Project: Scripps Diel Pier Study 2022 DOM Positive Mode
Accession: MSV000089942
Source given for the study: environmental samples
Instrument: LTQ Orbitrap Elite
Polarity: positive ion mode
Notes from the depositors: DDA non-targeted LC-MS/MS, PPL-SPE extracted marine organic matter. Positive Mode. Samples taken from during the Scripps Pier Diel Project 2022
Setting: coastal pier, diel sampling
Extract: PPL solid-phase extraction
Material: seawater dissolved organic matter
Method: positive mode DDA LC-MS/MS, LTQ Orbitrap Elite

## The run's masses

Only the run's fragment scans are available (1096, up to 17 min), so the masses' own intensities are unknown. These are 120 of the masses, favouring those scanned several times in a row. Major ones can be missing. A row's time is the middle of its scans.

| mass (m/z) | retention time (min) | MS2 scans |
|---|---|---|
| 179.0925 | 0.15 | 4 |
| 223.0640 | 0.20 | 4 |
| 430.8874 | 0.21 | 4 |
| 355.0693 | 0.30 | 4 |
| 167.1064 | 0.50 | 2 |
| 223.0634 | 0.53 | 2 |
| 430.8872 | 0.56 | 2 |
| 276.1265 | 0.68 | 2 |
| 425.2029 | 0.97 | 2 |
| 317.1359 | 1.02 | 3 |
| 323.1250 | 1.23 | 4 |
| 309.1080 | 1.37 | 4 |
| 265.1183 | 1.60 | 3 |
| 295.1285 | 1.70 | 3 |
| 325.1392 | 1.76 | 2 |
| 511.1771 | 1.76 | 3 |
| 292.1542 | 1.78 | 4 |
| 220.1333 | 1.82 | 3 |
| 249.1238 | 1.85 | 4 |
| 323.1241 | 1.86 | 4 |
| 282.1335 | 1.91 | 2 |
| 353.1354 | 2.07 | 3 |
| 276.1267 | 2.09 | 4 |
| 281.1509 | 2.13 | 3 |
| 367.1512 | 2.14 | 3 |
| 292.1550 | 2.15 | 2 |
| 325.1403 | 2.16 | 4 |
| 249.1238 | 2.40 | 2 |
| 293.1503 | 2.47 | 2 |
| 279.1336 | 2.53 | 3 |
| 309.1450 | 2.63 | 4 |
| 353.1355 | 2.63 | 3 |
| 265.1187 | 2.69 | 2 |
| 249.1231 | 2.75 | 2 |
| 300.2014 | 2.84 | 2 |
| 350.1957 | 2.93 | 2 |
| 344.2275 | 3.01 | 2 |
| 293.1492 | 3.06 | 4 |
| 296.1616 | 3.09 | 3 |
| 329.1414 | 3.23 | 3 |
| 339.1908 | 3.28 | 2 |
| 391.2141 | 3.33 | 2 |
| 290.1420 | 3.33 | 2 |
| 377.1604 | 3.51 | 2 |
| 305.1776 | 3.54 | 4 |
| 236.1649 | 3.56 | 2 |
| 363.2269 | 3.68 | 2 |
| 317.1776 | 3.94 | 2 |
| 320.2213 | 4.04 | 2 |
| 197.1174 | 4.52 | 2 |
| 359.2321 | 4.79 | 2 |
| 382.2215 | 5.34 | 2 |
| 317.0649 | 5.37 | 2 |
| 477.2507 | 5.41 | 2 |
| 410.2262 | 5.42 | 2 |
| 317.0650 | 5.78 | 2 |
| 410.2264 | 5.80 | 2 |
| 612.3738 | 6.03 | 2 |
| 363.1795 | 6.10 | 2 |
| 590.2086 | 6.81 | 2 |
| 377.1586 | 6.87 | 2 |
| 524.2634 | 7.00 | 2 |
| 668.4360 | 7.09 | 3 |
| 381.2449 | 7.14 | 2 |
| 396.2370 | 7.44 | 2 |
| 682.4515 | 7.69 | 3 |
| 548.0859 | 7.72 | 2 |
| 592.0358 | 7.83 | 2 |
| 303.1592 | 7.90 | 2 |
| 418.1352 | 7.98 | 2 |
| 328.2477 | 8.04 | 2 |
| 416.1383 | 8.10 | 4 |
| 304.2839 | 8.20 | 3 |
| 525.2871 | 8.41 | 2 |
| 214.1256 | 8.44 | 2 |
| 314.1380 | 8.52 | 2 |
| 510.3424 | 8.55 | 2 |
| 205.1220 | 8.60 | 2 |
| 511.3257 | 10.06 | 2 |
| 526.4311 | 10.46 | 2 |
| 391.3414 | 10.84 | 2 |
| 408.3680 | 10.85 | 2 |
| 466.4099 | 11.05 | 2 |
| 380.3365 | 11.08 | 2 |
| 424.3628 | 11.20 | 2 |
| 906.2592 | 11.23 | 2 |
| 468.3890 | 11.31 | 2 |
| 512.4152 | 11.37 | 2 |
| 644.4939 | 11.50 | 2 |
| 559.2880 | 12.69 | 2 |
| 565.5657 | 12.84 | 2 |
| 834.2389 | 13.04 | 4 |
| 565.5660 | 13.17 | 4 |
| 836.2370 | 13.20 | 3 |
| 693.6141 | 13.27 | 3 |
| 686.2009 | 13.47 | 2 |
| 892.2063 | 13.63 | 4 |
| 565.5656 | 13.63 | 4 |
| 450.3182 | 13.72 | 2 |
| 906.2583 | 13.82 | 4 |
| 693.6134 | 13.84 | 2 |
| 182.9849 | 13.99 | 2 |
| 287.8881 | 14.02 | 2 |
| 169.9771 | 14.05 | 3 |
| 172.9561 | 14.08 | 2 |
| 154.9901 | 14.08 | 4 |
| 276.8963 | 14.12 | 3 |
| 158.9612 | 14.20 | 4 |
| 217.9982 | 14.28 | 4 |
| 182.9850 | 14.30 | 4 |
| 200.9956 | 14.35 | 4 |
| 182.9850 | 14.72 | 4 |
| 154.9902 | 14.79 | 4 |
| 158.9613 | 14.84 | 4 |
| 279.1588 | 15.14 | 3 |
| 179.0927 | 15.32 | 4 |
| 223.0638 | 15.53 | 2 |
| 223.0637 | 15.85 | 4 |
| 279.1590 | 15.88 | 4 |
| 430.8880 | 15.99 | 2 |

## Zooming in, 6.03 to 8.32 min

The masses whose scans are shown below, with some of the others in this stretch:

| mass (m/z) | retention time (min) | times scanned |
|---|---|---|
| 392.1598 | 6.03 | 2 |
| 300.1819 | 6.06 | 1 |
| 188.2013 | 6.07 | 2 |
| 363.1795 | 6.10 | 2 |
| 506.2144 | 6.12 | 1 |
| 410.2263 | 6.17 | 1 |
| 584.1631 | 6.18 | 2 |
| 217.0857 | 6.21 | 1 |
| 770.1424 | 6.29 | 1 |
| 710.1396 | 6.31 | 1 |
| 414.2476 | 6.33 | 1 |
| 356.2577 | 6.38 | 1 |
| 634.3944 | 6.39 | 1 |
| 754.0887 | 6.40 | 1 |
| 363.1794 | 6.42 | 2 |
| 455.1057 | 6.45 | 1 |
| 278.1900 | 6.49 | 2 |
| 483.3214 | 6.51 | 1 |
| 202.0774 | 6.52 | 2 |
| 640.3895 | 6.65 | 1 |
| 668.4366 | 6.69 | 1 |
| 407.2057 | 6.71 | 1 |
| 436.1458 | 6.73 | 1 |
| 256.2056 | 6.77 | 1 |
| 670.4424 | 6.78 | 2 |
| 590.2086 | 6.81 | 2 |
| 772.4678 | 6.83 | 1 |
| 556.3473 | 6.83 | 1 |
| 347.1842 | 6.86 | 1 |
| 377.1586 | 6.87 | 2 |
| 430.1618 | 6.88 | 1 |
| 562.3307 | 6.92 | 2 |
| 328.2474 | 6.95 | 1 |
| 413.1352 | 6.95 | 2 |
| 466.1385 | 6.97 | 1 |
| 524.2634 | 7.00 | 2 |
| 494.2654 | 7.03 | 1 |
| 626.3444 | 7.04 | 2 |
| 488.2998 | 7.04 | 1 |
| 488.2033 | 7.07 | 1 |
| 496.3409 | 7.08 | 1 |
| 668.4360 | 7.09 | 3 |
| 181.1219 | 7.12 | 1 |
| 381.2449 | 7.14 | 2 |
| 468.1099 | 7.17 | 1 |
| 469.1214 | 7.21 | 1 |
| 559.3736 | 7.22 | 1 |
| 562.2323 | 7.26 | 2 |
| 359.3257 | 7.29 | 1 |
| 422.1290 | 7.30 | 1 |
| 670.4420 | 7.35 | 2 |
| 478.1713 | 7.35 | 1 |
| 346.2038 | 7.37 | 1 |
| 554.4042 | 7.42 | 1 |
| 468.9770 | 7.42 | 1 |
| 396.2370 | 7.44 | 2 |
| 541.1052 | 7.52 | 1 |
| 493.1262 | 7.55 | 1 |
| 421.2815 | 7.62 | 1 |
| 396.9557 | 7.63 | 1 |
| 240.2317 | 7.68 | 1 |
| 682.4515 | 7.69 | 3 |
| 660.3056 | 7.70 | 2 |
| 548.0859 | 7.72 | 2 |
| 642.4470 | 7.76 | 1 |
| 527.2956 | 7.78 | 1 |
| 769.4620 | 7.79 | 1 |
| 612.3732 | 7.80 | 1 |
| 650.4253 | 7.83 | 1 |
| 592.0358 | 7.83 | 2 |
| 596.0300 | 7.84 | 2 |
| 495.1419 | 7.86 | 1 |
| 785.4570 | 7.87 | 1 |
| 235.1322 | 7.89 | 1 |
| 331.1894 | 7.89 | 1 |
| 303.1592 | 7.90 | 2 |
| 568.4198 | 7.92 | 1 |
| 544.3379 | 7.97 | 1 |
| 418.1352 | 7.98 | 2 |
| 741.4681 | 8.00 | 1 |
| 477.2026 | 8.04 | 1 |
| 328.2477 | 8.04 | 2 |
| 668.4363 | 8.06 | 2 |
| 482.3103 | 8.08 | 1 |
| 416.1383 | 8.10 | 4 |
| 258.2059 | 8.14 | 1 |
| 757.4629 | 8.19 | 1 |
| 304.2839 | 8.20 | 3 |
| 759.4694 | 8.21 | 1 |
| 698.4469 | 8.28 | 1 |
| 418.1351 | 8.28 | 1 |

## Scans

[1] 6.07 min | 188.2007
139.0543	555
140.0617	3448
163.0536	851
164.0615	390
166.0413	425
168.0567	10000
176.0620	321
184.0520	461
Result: Composition C11H26NO+; not identified further. This scan alone may not settle the call.

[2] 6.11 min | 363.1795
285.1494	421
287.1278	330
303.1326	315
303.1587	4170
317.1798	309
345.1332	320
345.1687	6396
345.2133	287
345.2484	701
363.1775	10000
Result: Ion C20H27O6+, likely [M+H]+ of C20H26O6; structure open. (p = 0.96).
Peak formulas, by exact mass:
363.1775: C20H27O6+ (precursor)
345.1687: C20H25O5+ (loss of H2O)
303.1587: C18H23O4+ (loss of C2H4O2)

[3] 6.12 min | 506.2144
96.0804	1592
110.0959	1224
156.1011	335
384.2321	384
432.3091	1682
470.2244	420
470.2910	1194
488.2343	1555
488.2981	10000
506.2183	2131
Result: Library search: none. No formula scored well. Small ions: 110.0959 C7H12N+, 96.0804 C6H10N+.

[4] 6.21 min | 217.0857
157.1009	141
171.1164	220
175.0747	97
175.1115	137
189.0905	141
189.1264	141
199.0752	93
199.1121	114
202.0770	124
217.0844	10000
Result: Ion formula probably C13H13O3+. (p = 0.81).
Peak formulas, by exact mass:
217.0844: C13H13O3+ (precursor)
199.0752: C13H11O2+ (loss of H2O)
189.0905: C12H13O2+ (loss of CO)
175.0747: C11H11O2+ (loss of C2H2O)

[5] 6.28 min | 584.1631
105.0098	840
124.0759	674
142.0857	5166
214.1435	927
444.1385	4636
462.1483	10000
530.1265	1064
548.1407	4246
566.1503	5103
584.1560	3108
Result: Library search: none. No formula scored well. Mass differences fit H2O to 566.1503, 2 H2O to 548.1407. Small ions: 142.0857 C7H12NO2+.

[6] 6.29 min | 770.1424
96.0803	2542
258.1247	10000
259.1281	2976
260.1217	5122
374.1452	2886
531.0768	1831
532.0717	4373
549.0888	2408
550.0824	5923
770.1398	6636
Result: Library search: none. No formula scored well. Small ions: 96.0803 C6H10N+.

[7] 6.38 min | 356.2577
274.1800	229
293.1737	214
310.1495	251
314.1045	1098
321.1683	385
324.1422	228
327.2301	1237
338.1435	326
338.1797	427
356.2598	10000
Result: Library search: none. No formula scored well.

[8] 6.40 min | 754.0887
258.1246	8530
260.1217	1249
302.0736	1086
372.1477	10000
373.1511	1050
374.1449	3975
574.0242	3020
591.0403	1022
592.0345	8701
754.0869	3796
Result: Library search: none. No formula scored well. Mass differences fit C6H10O5 to 592.0345, C6H12O6 to 574.0242.

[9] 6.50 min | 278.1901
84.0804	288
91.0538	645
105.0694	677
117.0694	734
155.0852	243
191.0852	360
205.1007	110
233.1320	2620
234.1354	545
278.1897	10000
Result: Amitriptyline, C20H23N, [M+H]+, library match (level 2). SMILES c1ccc2c(c1)C(=CCCN(C)C)c1ccccc1CC2. Belongs to Dibenzocycloheptenes.
Peak formulas, by exact mass:
278.1897: C20H24N+ (precursor)
233.1320: C18H17+ (loss of C2H7N)
205.1007: C16H13+ (loss of C4H11N)
191.0852: C15H11+ (loss of C5H13N)
155.0852: C12H11+
117.0694: C9H9+
105.0694: C8H9+
91.0538: C7H7+ benzyl/tropylium
84.0804: C5H10N+

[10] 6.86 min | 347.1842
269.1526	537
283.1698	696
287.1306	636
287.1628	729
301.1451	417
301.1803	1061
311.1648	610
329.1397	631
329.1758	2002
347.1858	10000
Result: Composition C20H27O5+; not identified further. This scan alone may not settle the call.

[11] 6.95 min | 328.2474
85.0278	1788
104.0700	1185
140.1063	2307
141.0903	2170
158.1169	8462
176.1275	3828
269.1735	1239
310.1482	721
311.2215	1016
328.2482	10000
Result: [M+H]+ of C18H33NO4; a weak lead is CC(C)CC1NC(=O)CCCCCCCC(C)OC(=O)CC1O or something close to it. (p = 0.57).
Peak formulas, by exact mass:
328.2482: C18H34NO4+ (precursor)
311.2215: C18H31O4+ (loss of NH3)
269.1735: C15H25O4+ (loss of C3H9N)
176.1275: C8H18NO3+
158.1169: C8H16NO2+
141.0903: C8H13O2+
140.1063: C8H14NO+
104.0700: C4H10NO2+
85.0278: C4H5O2+

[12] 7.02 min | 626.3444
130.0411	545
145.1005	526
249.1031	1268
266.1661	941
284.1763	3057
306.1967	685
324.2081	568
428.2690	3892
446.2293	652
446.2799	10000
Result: C32H53NO9P+ fits the precursor's mass; [M+H]+ of C32H52NO9P. Structure not assigned.
Peak formulas, by exact mass:
446.2799: C26H41NO3P+
446.2293: C21H37NO7P+
145.1005: C11H13+

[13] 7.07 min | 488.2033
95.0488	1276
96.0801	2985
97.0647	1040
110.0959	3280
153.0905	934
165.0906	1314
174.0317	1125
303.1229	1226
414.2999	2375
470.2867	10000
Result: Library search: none. No formula scored well. Small ions: 165.0906 C10H13O2+, 153.0905 C9H13O2+, 110.0959 C7H12N+, 97.0647 C6H9O+, 96.0801 C6H10N+, 95.0488 C6H7O+.

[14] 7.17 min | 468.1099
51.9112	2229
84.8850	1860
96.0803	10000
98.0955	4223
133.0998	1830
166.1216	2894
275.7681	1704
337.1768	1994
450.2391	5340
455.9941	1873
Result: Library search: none. No formula scored well. Small ions: 166.1216 C10H16NO+, 98.0955 C6H12N+, 96.0803 C6H10N+.

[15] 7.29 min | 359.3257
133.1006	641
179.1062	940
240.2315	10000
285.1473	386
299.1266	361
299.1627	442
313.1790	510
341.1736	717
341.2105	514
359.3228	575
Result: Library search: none. Candidate ion formulas, none certain: C20H43N2O3+ 0.21. Small ions: 133.1006 C10H13+.

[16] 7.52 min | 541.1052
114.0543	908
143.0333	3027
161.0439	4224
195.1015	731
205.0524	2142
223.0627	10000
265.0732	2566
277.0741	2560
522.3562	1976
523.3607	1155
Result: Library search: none. No formula scored well. Small ions: 161.0439 C6H9O5+, 143.0333 C6H7O4+, 114.0543 C5H8NO2+.

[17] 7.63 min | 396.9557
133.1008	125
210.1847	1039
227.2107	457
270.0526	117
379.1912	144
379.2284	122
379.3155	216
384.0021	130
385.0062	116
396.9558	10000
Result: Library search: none. No formula scored well. Small ions: 133.1008 C10H13+.

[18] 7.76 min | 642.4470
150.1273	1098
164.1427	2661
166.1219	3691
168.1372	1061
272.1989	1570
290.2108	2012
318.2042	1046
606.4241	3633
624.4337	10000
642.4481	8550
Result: Ion formula probably C37H60N3O6+. (p = 0.80).
Peak formulas, by exact mass:
642.4481: C37H60N3O6+ (precursor)
624.4337: C37H58N3O5+ (loss of H2O)
606.4241: C37H56N3O4+ (loss of 2 H2O)
318.2042: C19H28NO3+
290.2108: C18H28NO2+
272.1989: C18H26NO+
168.1372: C10H18NO+
166.1219: C10H16NO+
164.1427: C11H18N+
150.1273: C10H16N+

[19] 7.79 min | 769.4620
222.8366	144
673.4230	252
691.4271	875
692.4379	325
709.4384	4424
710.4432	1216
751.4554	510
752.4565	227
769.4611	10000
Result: Ion formula probably C46H66NaO8+. This scan alone may not settle the call.

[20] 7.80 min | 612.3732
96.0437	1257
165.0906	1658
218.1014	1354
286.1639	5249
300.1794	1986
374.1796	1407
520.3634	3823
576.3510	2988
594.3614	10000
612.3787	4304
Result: Ion formula probably C32H54NO10+. (p = 0.86).
Peak formulas, by exact mass:
612.3787: C32H54NO10+ (precursor)
594.3614: C32H52NO9+ (loss of H2O)
576.3510: C32H50NO8+ (loss of 2 H2O)
374.1796: C17H28NO8+
300.1794: C15H26NO5+
286.1639: C14H24NO5+
218.1014: C9H16NO5+
165.0906: C10H13O2+
96.0437: C5H6NO+

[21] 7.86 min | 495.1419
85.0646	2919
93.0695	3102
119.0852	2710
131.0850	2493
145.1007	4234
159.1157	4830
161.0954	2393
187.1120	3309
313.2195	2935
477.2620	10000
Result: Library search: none. No formula scored well. Small ions: 159.1157 C12H15+, 145.1007 C11H13+, 131.0850 C10H11+, 119.0852 C9H11+, 93.0695 C7H9+, 85.0646 C5H9O+.

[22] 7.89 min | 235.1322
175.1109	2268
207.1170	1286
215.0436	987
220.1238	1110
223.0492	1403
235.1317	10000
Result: Ion formula probably C14H19O3+.

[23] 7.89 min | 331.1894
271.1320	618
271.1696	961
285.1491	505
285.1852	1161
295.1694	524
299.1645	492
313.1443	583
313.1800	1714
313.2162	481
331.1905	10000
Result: Ion formula probably C20H27O4+. (p = 0.79).
Peak formulas, by exact mass:
331.1905: C20H27O4+ (precursor)
271.1320: C17H19O3+ (loss of C3H8O)

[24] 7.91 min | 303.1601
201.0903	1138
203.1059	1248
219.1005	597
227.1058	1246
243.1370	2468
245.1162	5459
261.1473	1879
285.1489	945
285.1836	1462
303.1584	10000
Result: Composition C18H23O4+; not identified further. (p = 1.00).
Peak formulas, by exact mass:
303.1584: C18H23O4+ (precursor)
261.1473: C16H21O3+ (loss of C2H2O)
245.1162: C15H17O3+ (loss of C3H6O)
243.1370: C16H19O2+ (loss of C2H4O2)
227.1058: C15H15O2+ (loss of C3H8O2)
219.1005: C13H15O3+ (loss of C5H8O)
203.1059: C13H15O2+
201.0903: C13H13O2+

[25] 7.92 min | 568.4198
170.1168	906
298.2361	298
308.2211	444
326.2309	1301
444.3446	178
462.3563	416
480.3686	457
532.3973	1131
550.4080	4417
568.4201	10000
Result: Ion formula probably C32H58NO7+. (p = 0.82).
Peak formulas, by exact mass:
568.4201: C32H58NO7+ (precursor)
550.4080: C32H56NO6+ (loss of H2O)
532.3973: C32H54NO5+ (loss of 2 H2O)
462.3563: C28H48NO4+
326.2309: C18H32NO4+
308.2211: C18H30NO3+
298.2361: C17H32NO3+
170.1168: C9H16NO2+

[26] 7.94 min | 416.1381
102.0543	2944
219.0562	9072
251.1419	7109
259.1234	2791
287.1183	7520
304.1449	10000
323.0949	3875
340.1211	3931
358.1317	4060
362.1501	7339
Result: Ion formula probably C20H28Cl2NO4+. (p = 0.61).
Peak formulas, by exact mass:
362.1501: C20H25ClNO3+
358.1317: C18H26Cl2NO2+ (loss of C2H2O2)
340.1211: C18H24Cl2NO+ (loss of C2H4O3)
323.0949: C18H21Cl2O+ (loss of C2H7NO3)
304.1449: C18H23ClNO+
287.1183: C18H20ClO+
259.1234: C17H20Cl+
251.1419: C18H19O+
219.0562: C13H12ClO+
102.0543: C4H8NO2+

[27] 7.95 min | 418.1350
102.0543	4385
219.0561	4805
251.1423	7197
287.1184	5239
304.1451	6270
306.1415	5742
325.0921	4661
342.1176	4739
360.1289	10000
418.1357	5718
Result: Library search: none. No formula scored well. Small ions: 102.0543 C4H8NO2+.

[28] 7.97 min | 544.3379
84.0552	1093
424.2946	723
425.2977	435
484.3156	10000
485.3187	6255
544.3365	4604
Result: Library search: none. No formula scored well. Mass differences fit C2H4O2 to 484.3156. Small ions: 84.0552 C3H6N3+.

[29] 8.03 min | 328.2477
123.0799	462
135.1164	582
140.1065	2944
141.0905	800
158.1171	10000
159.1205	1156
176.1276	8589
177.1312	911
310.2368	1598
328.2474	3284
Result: [M+H]+ of C18H33NO4; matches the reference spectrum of O=C1CC(O)C(CC(C)C)NC(=O)CCCCCCCC(C)O1.
Peak formulas, by exact mass:
328.2474: C18H34NO4+ (precursor)
310.2368: C18H32NO3+ (loss of H2O)
176.1276: C8H18NO3+
158.1171: C8H16NO2+
140.1065: C8H14NO+
135.1164: C10H15+
123.0799: C8H11O+

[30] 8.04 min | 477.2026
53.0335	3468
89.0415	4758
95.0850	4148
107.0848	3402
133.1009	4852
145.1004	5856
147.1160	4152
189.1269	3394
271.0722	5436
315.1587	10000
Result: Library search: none. Candidate ion formulas, none certain: C25H34O7P+ 0.30. Small ions: 147.1160 C11H15+, 145.1004 C11H13+, 133.1009 C10H13+, 107.0848 C8H11+, 95.0850 C7H11+.

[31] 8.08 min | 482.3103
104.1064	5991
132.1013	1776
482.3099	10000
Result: [M+H]+ of C26H43NO7; a weak lead is CCC=CCC=CCC=CCC=CCCC(=O)OCC(O)COC(OCC[N+](C)(C)C)C(=O)[O-] or something close to it. (p = 0.51).
Peak formulas, by exact mass:
482.3099: C26H44NO7+ (precursor)
132.1013: C6H14NO2+
104.1064: C5H14NO+

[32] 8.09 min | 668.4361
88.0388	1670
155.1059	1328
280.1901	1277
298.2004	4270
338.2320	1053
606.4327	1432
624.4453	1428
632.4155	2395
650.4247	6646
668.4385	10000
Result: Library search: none. No formula scored well. Mass differences fit H2O to 650.4247, CO2 to 624.4453. Small ions: 155.1059 C9H15O2+, 88.0388 C3H6NO2+.

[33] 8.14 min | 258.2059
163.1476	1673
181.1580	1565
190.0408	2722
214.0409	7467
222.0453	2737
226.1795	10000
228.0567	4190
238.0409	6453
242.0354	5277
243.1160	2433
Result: Composition C14H28NO3+; not identified further. This scan alone may not settle the call.

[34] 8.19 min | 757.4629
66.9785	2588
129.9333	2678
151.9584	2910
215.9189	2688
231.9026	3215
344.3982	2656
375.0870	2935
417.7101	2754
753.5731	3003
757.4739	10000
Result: Ion formula probably C42H65N2O10+. This scan alone may not settle the call. Some main peaks are unassigned, so the spectrum may be mixed.

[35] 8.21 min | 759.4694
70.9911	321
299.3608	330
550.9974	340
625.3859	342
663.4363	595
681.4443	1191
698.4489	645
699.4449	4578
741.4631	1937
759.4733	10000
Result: Ion formula probably C42H65N2O10+. The selected precursor is its M+2 isotope peak. (p = 0.63)

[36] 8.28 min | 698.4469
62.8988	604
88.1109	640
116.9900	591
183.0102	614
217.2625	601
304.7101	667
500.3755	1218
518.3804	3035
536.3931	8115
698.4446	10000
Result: Ion formula probably C37H64NO11+. (p = 0.64).
Peak formulas, by exact mass:
698.4446: C37H64NO11+ (precursor)
536.3931: C31H54NO6+
518.3804: C31H52NO5+
88.1109: C5H14N+

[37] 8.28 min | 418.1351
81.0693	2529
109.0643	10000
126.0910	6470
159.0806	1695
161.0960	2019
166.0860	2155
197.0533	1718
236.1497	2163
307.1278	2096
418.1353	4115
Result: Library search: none. No formula scored well. Small ions: 166.0860 C9H12NO2+, 126.0910 C7H12NO+, 109.0643 C7H9O+, 81.0693 C6H9+.

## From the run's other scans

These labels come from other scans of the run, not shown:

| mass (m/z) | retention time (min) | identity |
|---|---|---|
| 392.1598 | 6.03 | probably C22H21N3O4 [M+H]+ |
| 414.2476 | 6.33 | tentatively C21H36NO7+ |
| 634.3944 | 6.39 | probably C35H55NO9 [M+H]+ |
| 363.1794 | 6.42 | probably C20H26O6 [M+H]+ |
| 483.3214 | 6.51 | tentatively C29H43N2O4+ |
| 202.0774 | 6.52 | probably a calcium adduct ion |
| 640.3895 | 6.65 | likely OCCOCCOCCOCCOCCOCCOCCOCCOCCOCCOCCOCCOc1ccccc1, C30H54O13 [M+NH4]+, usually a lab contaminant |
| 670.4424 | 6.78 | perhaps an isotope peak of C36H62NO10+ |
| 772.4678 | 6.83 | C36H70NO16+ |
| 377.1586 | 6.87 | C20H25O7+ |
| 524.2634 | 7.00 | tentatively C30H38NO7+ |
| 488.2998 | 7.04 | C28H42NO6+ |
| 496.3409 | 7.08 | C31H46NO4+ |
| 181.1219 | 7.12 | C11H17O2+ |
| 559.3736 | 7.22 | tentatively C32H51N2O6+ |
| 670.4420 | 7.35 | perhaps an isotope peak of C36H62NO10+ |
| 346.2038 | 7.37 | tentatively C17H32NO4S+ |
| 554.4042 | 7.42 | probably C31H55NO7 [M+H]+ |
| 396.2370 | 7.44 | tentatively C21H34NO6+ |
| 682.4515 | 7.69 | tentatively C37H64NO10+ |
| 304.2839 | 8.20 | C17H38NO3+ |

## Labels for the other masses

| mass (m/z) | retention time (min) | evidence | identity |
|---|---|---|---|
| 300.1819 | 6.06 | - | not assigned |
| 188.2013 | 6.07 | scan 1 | probably C11H26NO+ |
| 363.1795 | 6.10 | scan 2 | probably C20H26O6 [M+H]+ |
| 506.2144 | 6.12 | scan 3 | not assigned |
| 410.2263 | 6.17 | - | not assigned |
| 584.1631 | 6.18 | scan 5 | not assigned |
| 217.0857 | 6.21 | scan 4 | tentatively C13H13O3+ |
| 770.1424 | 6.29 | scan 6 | not assigned |
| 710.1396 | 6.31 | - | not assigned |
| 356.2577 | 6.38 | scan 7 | not assigned |
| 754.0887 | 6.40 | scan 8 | not assigned |
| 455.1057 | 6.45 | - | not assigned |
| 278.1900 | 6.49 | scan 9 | putatively Amitriptyline, C20H23N [M+H]+ |
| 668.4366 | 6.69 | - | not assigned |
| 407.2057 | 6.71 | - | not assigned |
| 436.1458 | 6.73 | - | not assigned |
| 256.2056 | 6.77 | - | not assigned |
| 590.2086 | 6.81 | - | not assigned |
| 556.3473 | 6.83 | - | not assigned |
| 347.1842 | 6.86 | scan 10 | probably C20H27O5+ |
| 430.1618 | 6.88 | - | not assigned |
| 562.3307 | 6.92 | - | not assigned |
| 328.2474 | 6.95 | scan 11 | tentatively CC(C)CC1NC(=O)CCCCCCCC(C)OC(=O)CC1O or an isomer, C18H33NO4 [M+H]+ |
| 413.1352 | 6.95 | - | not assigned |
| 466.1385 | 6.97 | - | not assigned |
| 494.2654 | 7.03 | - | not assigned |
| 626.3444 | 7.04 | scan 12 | probably C32H52NO9P [M+H]+ |
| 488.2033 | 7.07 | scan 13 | not assigned |
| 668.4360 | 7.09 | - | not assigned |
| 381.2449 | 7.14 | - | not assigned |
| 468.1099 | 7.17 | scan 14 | not assigned |
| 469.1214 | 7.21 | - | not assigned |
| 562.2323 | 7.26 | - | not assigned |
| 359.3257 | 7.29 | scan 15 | not assigned |
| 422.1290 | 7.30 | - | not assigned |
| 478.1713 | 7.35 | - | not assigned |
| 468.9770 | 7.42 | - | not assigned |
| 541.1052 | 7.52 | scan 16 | not assigned |
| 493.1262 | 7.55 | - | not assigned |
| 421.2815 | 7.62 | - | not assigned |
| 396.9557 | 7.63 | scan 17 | not assigned |
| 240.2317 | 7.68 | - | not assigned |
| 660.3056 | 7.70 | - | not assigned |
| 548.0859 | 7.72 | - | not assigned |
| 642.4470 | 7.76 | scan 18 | tentatively C37H60N3O6+ |
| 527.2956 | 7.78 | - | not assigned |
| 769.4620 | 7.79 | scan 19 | tentatively C46H66NaO8+ |
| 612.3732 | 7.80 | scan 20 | tentatively C32H54NO10+ |
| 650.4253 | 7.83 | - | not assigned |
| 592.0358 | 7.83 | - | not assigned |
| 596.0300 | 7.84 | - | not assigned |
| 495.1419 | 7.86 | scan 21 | not assigned |
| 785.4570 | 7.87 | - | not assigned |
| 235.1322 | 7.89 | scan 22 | tentatively C14H19O3+ |
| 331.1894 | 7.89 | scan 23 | tentatively C20H27O4+ |
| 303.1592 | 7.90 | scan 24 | C18H23O4+ |
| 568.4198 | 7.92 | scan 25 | tentatively C32H58NO7+ |
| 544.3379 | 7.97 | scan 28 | not assigned |
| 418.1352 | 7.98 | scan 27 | not assigned |
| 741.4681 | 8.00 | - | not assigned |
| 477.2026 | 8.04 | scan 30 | not assigned |
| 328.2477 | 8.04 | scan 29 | putatively CC(C)CC1NC(=O)CCCCCCCC(C)OC(=O)CC1O, C18H33NO4 [M+H]+ |
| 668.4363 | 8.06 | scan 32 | not assigned |
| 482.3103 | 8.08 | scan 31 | tentatively CCC=CCC=CCC=CCC=CCCC(=O)OCC(O)COC(OCC[N+](C)(C)C)C(=O)[O-] or an isomer, C26H43NO7 [M+H]+ |
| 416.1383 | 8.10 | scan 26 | tentatively C20H28Cl2NO4+ |
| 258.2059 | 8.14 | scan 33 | probably C14H28NO3+ |
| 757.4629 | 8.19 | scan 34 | tentatively C42H65N2O10+ (the spectrum may be mixed) |
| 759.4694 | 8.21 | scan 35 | perhaps an isotope peak of C42H65N2O10+ |
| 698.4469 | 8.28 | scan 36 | tentatively C37H64NO11+ |
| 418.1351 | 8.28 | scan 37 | not assigned |